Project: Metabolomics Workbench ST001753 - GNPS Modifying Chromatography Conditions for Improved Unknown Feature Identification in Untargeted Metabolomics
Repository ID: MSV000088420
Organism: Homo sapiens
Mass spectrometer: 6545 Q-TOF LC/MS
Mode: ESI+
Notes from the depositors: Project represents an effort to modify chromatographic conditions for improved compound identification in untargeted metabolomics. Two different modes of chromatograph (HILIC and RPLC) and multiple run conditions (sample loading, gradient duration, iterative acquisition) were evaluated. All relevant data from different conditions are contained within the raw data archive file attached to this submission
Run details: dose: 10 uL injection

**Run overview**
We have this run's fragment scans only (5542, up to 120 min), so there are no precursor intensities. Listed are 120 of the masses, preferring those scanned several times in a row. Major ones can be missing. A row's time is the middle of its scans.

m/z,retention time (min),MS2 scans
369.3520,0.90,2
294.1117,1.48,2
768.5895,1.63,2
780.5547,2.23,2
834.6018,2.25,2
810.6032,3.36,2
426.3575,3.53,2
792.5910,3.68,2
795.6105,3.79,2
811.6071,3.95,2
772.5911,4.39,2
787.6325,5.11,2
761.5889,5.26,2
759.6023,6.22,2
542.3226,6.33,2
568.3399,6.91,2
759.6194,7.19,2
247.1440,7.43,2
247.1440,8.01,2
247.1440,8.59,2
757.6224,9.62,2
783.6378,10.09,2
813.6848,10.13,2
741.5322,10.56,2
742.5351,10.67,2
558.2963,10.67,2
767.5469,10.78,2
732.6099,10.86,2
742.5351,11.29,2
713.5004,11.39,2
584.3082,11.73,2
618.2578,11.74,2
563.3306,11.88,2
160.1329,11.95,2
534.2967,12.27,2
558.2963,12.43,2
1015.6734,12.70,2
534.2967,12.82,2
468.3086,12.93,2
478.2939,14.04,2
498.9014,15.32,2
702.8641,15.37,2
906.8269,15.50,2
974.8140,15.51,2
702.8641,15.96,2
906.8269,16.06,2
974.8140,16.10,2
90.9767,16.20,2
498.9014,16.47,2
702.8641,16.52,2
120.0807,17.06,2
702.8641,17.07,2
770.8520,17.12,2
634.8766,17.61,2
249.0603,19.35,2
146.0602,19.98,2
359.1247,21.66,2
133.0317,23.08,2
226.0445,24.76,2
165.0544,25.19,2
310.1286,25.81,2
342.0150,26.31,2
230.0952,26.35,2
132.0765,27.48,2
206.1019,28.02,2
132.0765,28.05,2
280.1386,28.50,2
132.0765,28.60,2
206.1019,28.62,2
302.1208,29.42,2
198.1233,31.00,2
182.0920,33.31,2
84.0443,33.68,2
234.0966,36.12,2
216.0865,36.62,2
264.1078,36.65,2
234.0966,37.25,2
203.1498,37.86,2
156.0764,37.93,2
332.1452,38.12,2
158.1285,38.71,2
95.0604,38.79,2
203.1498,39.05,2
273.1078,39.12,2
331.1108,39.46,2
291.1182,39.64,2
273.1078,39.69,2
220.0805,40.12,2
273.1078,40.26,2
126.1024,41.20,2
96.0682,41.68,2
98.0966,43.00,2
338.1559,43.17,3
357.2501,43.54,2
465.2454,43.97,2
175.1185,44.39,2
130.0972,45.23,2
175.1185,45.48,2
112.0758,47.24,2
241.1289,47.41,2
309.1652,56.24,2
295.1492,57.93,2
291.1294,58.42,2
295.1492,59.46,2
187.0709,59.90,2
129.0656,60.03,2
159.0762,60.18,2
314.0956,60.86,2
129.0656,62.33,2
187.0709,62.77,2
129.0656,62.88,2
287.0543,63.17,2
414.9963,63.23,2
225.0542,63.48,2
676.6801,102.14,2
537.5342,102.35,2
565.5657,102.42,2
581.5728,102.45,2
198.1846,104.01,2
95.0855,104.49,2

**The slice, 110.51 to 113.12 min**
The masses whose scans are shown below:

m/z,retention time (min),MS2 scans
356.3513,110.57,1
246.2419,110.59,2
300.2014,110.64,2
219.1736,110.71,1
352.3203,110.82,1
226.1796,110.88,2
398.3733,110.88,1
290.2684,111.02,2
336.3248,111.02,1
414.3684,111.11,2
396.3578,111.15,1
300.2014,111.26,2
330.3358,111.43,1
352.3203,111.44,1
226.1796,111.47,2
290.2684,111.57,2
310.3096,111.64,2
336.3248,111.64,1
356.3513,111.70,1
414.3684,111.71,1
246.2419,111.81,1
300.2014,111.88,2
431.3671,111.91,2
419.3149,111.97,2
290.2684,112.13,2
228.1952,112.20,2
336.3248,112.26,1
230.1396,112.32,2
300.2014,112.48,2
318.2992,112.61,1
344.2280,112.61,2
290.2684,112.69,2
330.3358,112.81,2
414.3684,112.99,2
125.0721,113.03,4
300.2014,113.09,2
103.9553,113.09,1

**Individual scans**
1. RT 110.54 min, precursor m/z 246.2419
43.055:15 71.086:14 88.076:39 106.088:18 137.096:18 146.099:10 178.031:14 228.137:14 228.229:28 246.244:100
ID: Ion formula C14H32NO2+; adduct and structure open.

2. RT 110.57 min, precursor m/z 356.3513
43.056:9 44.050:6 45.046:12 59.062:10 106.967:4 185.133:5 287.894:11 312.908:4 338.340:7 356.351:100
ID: Tentative composition C22H46NO2+. This scan alone may not settle the call.

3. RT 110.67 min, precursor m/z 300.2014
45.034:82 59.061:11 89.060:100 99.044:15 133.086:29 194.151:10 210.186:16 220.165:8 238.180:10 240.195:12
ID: Likely Hexaethylene glycol, OCCOCCOCCOCCOCCOCCO (C12H26O7, [M+NH4]+).
Candidates for C12H26O7 [M+NH4]+, with the chance of each:
Hexaethylene glycol, OCCOCCOCCOCCOCCOCCO: 0.87
none of these: 0.13
Peak formulas, by exact mass:
m/z 45.034 C2H5O+
m/z 89.060 C4H9O2+
m/z 99.044 C5H7O2+
m/z 133.086 C6H13O3+

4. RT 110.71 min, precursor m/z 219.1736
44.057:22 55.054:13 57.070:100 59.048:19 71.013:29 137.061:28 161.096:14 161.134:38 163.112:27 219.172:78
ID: Tentative composition C15H23O+.
Peak formulas, by exact mass:
m/z 55.054 C4H7+
m/z 57.070 C4H9+
m/z 59.048 C3H7O+
m/z 161.096 C11H13O+
m/z 163.112 C11H15O+
m/z 219.172 C15H23O+ precursor

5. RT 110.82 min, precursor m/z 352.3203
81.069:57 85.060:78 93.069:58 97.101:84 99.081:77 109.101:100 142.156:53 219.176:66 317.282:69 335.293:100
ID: Tentative composition C22H42NO2+.
Peak formulas, by exact mass:
m/z 81.069 C6H9+
m/z 93.069 C7H9+
m/z 97.101 C7H13+
m/z 99.081 C6H11O+
m/z 109.101 C8H13+
m/z 317.282 C22H37O+
m/z 335.293 C22H39O2+

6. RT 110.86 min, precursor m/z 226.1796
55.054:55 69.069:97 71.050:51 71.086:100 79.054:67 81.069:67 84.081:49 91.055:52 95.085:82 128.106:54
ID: Tentative composition C13H24NO2+.
Peak formulas, by exact mass:
m/z 55.054 C4H7+
m/z 69.069 C5H9+
m/z 71.050 C4H7O+
m/z 71.086 C5H11+
m/z 79.054 C6H7+
m/z 81.069 C6H9+
m/z 84.081 C5H10N+
m/z 91.055 C7H7+
m/z 95.085 C7H11+
m/z 128.106 C7H14NO+

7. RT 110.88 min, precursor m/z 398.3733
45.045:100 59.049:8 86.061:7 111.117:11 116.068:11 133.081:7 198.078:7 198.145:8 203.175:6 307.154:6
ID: By mass alone: 111.117 C8H15+, 86.061 C4H8NO+, 59.049 C3H7O+. Candidate ion formulas, none certain: C23H48N3O2+, score 0.24.

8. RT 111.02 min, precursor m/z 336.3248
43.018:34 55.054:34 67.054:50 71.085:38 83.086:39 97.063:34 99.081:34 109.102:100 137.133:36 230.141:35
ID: Ion formula C22H42NO+; adduct and structure open. This scan alone may not settle the call.
Peak formulas, by exact mass:
m/z 43.018 C2H3O+
m/z 55.054 C4H7+
m/z 67.054 C5H7+
m/z 71.085 C5H11+
m/z 83.086 C6H11+
m/z 99.081 C6H11O+
m/z 109.102 C8H13+
m/z 137.133 C10H17+

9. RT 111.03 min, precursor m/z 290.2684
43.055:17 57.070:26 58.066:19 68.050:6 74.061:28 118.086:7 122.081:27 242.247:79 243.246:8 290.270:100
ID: Tentatively N,N-bis(2-hydroxyethyl)dodecan-1-amine oxide, CCCCCCCCCCCC[N+]([O-])(CCO)CCO or a related isomer (C16H35NO3, [M+H]+). Likely class: Organonitrogen compounds.
Candidates for C16H35NO3 [M+H]+, with the chance of each:
N,N-bis(2-hydroxyethyl)dodecan-1-amine oxide, CCCCCCCCCCCC[N+]([O-])(CCO)CCO: 0.30
none of these: 0.70
Peak formulas, by exact mass:
m/z 43.055 C3H7+
m/z 57.070 C4H9+
m/z 58.066 C3H8N+
m/z 68.050 C4H6N+
m/z 74.061 C3H8NO+
m/z 118.086 C5H12NO2+
m/z 122.081 C4H12NO3+
m/z 242.247 C15H32NO+
m/z 290.270 C16H36NO3+ precursor

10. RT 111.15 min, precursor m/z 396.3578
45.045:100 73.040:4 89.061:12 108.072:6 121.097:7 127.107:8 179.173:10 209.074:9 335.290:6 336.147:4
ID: By mass alone: 89.061 C4H9O2+. Candidate ion formulas, none certain: C23H46N3O2+, score 0.26.

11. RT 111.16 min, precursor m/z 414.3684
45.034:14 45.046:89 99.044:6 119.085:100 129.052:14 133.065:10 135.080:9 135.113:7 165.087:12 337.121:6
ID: By mass alone: 45.034 C2H5O+. Candidate ion formulas, none certain: C23H48N3O3+, score 0.49.

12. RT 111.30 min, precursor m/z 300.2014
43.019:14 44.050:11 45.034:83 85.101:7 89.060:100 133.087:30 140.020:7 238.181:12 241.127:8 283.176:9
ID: Likely Hexaethylene glycol, OCCOCCOCCOCCOCCOCCO (C12H26O7, [M+NH4]+).
Candidates for C12H26O7 [M+NH4]+, with the chance of each:
Hexaethylene glycol, OCCOCCOCCOCCOCCOCCO: 0.88
none of these: 0.12
Peak formulas, by exact mass:
m/z 45.034 C2H5O+
m/z 85.101 C6H13+
m/z 89.060 C4H9O2+
m/z 133.087 C6H13O3+
m/z 241.127 C9H21O7+
m/z 283.176 C12H27O7+

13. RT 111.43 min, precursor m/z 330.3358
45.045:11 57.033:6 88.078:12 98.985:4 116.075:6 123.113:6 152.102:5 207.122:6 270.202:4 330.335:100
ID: Tentative composition C20H44NO2+. This scan alone may not settle the call.

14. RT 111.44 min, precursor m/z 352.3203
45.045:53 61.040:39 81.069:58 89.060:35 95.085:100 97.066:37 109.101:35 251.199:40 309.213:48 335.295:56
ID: Tentative composition C22H42NO2+.
Peak formulas, by exact mass:
m/z 81.069 C6H9+
m/z 95.085 C7H11+
m/z 97.066 C6H9O+
m/z 109.101 C8H13+
m/z 251.199 C16H27O2+
m/z 335.295 C22H39O2+

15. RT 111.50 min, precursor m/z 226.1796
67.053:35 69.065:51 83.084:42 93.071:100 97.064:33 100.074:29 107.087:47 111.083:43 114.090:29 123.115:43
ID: Tentative composition C13H24NO2+.

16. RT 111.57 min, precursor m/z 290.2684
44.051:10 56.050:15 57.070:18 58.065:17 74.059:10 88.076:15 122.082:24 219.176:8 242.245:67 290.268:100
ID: Ion formula C16H36NO3+; adduct and structure open. Likely class: Organonitrogen compounds.
Peak formulas, by exact mass:
m/z 56.050 C3H6N+
m/z 57.070 C4H9+
m/z 58.065 C3H8N+
m/z 74.059 C3H8NO+
m/z 88.076 C4H10NO+
m/z 122.082 C4H12NO3+
m/z 290.268 C16H36NO3+ precursor

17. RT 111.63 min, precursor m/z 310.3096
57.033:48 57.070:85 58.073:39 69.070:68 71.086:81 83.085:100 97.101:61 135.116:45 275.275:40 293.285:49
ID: Tentatively the lipid FA 20:1 amide (C20H39NO, [M+H]+).
Peak formulas, by exact mass:
m/z 57.033 C3H5O+
m/z 57.070 C4H9+
m/z 69.070 C5H9+
m/z 71.086 C5H11+
m/z 83.085 C6H11+
m/z 97.101 C7H13+
m/z 135.116 C10H15+
m/z 275.275 C20H35+
m/z 293.285 C20H37O+

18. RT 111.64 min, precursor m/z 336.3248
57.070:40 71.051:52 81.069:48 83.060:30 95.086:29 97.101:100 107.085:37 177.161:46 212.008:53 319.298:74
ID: Tentative composition C22H42NO+.

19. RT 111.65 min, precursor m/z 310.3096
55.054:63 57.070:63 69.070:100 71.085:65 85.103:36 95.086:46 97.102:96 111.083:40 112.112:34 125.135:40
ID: Tentatively the lipid FA 20:1 amide (C20H39NO, [M+H]+).
Peak formulas, by exact mass:
m/z 55.054 C4H7+
m/z 57.070 C4H9+
m/z 69.070 C5H9+
m/z 71.085 C5H11+
m/z 95.086 C7H11+
m/z 112.112 C7H14N+

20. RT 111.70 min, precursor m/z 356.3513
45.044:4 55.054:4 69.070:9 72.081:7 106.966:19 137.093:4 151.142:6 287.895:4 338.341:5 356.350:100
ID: Tentative composition C22H46NO2+.

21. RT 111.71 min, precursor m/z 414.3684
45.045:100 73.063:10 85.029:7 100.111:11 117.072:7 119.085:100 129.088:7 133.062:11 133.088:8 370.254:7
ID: By mass alone: 119.085 C9H11+, 100.111 C6H14N+, 85.029 C4H5O2+. Candidate ion formulas, none certain: C23H48N3O3+, score 0.31.

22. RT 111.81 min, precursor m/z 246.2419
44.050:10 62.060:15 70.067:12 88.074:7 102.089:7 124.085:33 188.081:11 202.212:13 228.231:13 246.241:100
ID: Ion C14H32NO2+, likely [M+H]+ of C14H31NO2; structure open.

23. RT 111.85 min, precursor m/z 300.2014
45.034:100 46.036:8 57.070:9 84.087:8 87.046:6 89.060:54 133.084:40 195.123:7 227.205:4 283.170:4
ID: Likely Hexaethylene glycol, OCCOCCOCCOCCOCCOCCO (C12H26O7, [M+NH4]+).
Candidates for C12H26O7 [M+NH4]+, with the chance of each:
Hexaethylene glycol, OCCOCCOCCOCCOCCOCCO: 0.89
none of these: 0.11
Peak formulas, by exact mass:
m/z 45.034 C2H5O+
m/z 57.070 C4H9+
m/z 89.060 C4H9O2+
m/z 195.123 C8H19O5+

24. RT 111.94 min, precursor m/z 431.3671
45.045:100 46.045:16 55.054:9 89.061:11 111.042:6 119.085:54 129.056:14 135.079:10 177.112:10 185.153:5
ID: By mass alone: 119.085 C9H11+, 89.061 C4H9O2+, 55.054 C4H7+.

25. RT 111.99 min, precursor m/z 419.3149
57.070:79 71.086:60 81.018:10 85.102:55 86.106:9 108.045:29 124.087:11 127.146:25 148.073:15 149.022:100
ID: Tentatively Diisononyl phthalate, CC(C)CCCCCCOC(=O)c1ccccc1C(=O)OCCCCCCC(C)C or a related isomer (C26H42O4, [M+H]+). Likely class: Benzene and substituted derivatives. This scan alone may not settle the call.
Peak formulas, by exact mass:
m/z 57.070 C4H9+
m/z 71.086 C5H11+
m/z 85.102 C6H13+
m/z 149.022 C8H5O3+

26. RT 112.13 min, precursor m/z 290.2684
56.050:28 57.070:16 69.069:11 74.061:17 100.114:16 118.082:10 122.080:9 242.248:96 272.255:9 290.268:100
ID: Tentatively N,N-bis(2-hydroxyethyl)dodecan-1-amine oxide, CCCCCCCCCCCC[N+]([O-])(CCO)CCO or a related isomer (C16H35NO3, [M+H]+). Likely class: Organonitrogen compounds.
Candidates for C16H35NO3 [M+H]+, with the chance of each:
N,N-bis(2-hydroxyethyl)dodecan-1-amine oxide, CCCCCCCCCCCC[N+]([O-])(CCO)CCO: 0.38
none of these: 0.62
Peak formulas, by exact mass:
m/z 56.050 C3H6N+
m/z 57.070 C4H9+
m/z 69.069 C5H9+
m/z 74.061 C3H8NO+
m/z 242.248 C15H32NO+
m/z 290.268 C16H36NO3+ precursor

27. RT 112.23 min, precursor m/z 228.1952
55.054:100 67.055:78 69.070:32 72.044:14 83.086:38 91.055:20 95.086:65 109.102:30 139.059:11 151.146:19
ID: Ion C13H26NO2+, likely [M+H]+ of C13H25NO2; structure open.
Peak formulas, by exact mass:
m/z 55.054 C4H7+
m/z 67.055 C5H7+
m/z 69.070 C5H9+
m/z 72.044 C3H6NO+
m/z 83.086 C6H11+
m/z 91.055 C7H7+
m/z 95.086 C7H11+
m/z 109.102 C8H13+

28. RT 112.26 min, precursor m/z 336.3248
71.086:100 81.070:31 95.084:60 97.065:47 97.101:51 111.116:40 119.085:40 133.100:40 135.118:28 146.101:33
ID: Tentative composition C22H42NO+.
Peak formulas, by exact mass:
m/z 71.086 C5H11+
m/z 81.070 C6H9+
m/z 95.084 C7H11+
m/z 97.065 C6H9O+
m/z 97.101 C7H13+
m/z 111.116 C8H15+
m/z 119.085 C9H11+
m/z 133.100 C10H13+
m/z 135.118 C10H15+

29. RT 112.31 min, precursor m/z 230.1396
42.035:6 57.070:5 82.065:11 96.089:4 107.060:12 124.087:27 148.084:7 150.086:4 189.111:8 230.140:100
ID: Ion formula C12H16N5+; adduct and structure open. Likely class: Diazines. This scan alone may not settle the call.
Peak formulas, by exact mass:
m/z 42.035 C2H4N+
m/z 57.070 C4H9+
m/z 82.065 C5H8N+
m/z 107.060 C6H7N2+
m/z 124.087 C6H10N3+
m/z 230.140 C12H16N5+ precursor

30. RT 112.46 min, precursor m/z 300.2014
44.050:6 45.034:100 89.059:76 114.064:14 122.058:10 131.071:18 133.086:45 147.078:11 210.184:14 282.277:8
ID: Likely Hexaethylene glycol, OCCOCCOCCOCCOCCOCCO (C12H26O7, [M+NH4]+).
Candidates for C12H26O7 [M+NH4]+, with the chance of each:
Hexaethylene glycol, OCCOCCOCCOCCOCCOCCO: 0.88
none of these: 0.12
Peak formulas, by exact mass:
m/z 45.034 C2H5O+
m/z 89.059 C4H9O2+
m/z 131.071 C6H11O3+
m/z 133.086 C6H13O3+

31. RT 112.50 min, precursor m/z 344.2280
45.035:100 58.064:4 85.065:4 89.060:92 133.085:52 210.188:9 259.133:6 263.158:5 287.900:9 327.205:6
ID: Ion formula C14H34NO8+; adduct and structure open. Likely class: Organooxygen compounds. This scan alone may not settle the call.
Peak formulas, by exact mass:
m/z 85.065 C5H9O+
m/z 89.060 C4H9O2+
m/z 133.085 C6H13O3+

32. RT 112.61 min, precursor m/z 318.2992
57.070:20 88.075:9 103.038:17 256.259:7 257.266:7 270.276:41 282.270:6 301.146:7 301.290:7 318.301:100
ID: Tentative composition C18H40NO3+.

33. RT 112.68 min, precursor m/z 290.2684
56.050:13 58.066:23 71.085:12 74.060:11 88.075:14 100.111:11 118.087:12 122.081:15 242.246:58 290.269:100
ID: Ion formula C16H36NO3+; adduct and structure open. Likely class: Organonitrogen compounds.
Peak formulas, by exact mass:
m/z 56.050 C3H6N+
m/z 58.066 C3H8N+
m/z 71.085 C5H11+
m/z 74.060 C3H8NO+
m/z 88.075 C4H10NO+
m/z 100.111 C6H14N+
m/z 118.087 C5H12NO2+
m/z 122.081 C4H12NO3+
m/z 290.269 C16H36NO3+ precursor

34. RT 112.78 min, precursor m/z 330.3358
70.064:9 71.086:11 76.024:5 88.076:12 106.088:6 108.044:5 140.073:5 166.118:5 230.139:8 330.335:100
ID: Tentative composition C20H44NO2+.

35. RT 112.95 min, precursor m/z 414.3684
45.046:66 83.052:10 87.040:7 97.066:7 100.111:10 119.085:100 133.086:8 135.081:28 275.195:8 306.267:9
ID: By mass alone: 135.081 C9H11O+, 119.085 C9H11+, 100.111 C6H14N+. Candidate ion formulas, none certain: C23H48N3O3+, score 0.35.

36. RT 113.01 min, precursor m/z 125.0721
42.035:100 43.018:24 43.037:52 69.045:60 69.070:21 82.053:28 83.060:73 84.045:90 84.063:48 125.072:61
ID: By mass alone: 84.045 C4H6NO+, 83.060 C4H7N2+, 69.070 C5H9+, 69.045 C3H5N2+, 43.018 C2H3O+, 42.035 C2H4N+.

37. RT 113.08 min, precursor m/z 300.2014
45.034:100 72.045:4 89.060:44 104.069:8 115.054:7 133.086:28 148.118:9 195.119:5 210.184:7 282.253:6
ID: Likely Hexaethylene glycol, OCCOCCOCCOCCOCCOCCO (C12H26O7, [M+NH4]+).
Candidates for C12H26O7 [M+NH4]+, with the chance of each:
Hexaethylene glycol, OCCOCCOCCOCCOCCOCCO: 0.88
none of these: 0.12
Peak formulas, by exact mass:
m/z 45.034 C2H5O+
m/z 89.060 C4H9O2+
m/z 115.054 C9H7+
m/z 133.086 C6H13O3+

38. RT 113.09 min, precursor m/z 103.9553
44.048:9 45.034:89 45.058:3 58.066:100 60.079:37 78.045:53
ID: No confident match or formula.

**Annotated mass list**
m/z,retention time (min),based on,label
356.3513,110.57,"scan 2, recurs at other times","tentatively C22H46NO2+ (perhaps background, or a peak's tail)"
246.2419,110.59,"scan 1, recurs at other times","probably C14H32NO2+ (perhaps background, or a peak's tail)"
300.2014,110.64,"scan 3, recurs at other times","likely Hexaethylene glycol, C12H26O7 [M+NH4]+, usually a lab contaminant (perhaps background, or a peak's tail)"
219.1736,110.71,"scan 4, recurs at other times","tentatively C15H23O+ (perhaps background, or a peak's tail)"
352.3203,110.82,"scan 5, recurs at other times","tentatively C22H42NO2+ (perhaps background, or a peak's tail)"
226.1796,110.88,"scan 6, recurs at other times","tentatively C13H24NO2+ (perhaps background, or a peak's tail)"
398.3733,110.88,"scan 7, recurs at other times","unknown (perhaps background, or a peak's tail)"
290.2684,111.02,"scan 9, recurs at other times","tentatively N,N-bis(2-hydroxyethyl)dodecan-1-amine oxide or an isomer, C16H35NO3 [M+H]+, usually a lab contaminant (perhaps background, or a peak's tail)"
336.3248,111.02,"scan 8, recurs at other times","probably C22H42NO+ (perhaps background, or a peak's tail)"
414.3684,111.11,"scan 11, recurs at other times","unknown (perhaps background, or a peak's tail)"
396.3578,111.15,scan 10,unknown
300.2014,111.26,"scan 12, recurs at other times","likely Hexaethylene glycol, C12H26O7 [M+NH4]+, usually a lab contaminant (perhaps background, or a peak's tail)"
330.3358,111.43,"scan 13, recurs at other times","tentatively C20H44NO2+ (perhaps background, or a peak's tail)"
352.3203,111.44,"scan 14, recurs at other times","tentatively C22H42NO2+ (perhaps background, or a peak's tail)"
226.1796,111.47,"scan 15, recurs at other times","tentatively C13H24NO2+ (perhaps background, or a peak's tail)"
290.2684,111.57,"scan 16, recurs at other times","C16H36NO3+ (perhaps background, or a peak's tail)"
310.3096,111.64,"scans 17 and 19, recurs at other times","tentatively FA 20:1 amide, C20H39NO [M+H]+ (perhaps background, or a peak's tail)"
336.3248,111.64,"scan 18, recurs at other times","tentatively C22H42NO+ (perhaps background, or a peak's tail)"
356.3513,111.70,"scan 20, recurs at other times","tentatively C22H46NO2+ (perhaps background, or a peak's tail)"
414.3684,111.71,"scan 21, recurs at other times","unknown (perhaps background, or a peak's tail)"
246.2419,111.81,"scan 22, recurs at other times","probably C14H31NO2 [M+H]+ (perhaps background, or a peak's tail)"
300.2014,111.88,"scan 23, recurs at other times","likely Hexaethylene glycol, C12H26O7 [M+NH4]+, usually a lab contaminant (perhaps background, or a peak's tail)"
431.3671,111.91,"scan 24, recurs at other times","unknown (perhaps background, or a peak's tail)"
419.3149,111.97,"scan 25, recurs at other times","tentatively Diisononyl phthalate or an isomer, C26H42O4 [M+H]+, usually a lab contaminant (perhaps background, or a peak's tail)"
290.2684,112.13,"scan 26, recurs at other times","tentatively N,N-bis(2-hydroxyethyl)dodecan-1-amine oxide or an isomer, C16H35NO3 [M+H]+, usually a lab contaminant (perhaps background, or a peak's tail)"
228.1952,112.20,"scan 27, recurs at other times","probably C13H25NO2 [M+H]+ (perhaps background, or a peak's tail)"
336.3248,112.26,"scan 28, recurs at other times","tentatively C22H42NO+ (perhaps background, or a peak's tail)"
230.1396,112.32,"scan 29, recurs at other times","probably C12H16N5+ (perhaps background, or a peak's tail)"
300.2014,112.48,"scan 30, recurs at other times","likely Hexaethylene glycol, C12H26O7 [M+NH4]+, usually a lab contaminant (perhaps background, or a peak's tail)"
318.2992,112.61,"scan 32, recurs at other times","tentatively C18H40NO3+ (perhaps background, or a peak's tail)"
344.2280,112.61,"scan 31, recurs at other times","probably C14H34NO8+ (perhaps background, or a peak's tail)"
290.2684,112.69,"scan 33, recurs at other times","C16H36NO3+ (perhaps background, or a peak's tail)"
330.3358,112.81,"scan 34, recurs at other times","tentatively C20H44NO2+ (perhaps background, or a peak's tail)"
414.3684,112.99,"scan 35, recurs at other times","unknown (perhaps background, or a peak's tail)"
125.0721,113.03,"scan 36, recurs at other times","unknown (perhaps background, or a peak's tail)"
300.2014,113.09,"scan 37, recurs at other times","likely Hexaethylene glycol, C12H26O7 [M+NH4]+, usually a lab contaminant (perhaps background, or a peak's tail)"
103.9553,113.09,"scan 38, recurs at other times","unknown (perhaps background, or a peak's tail)"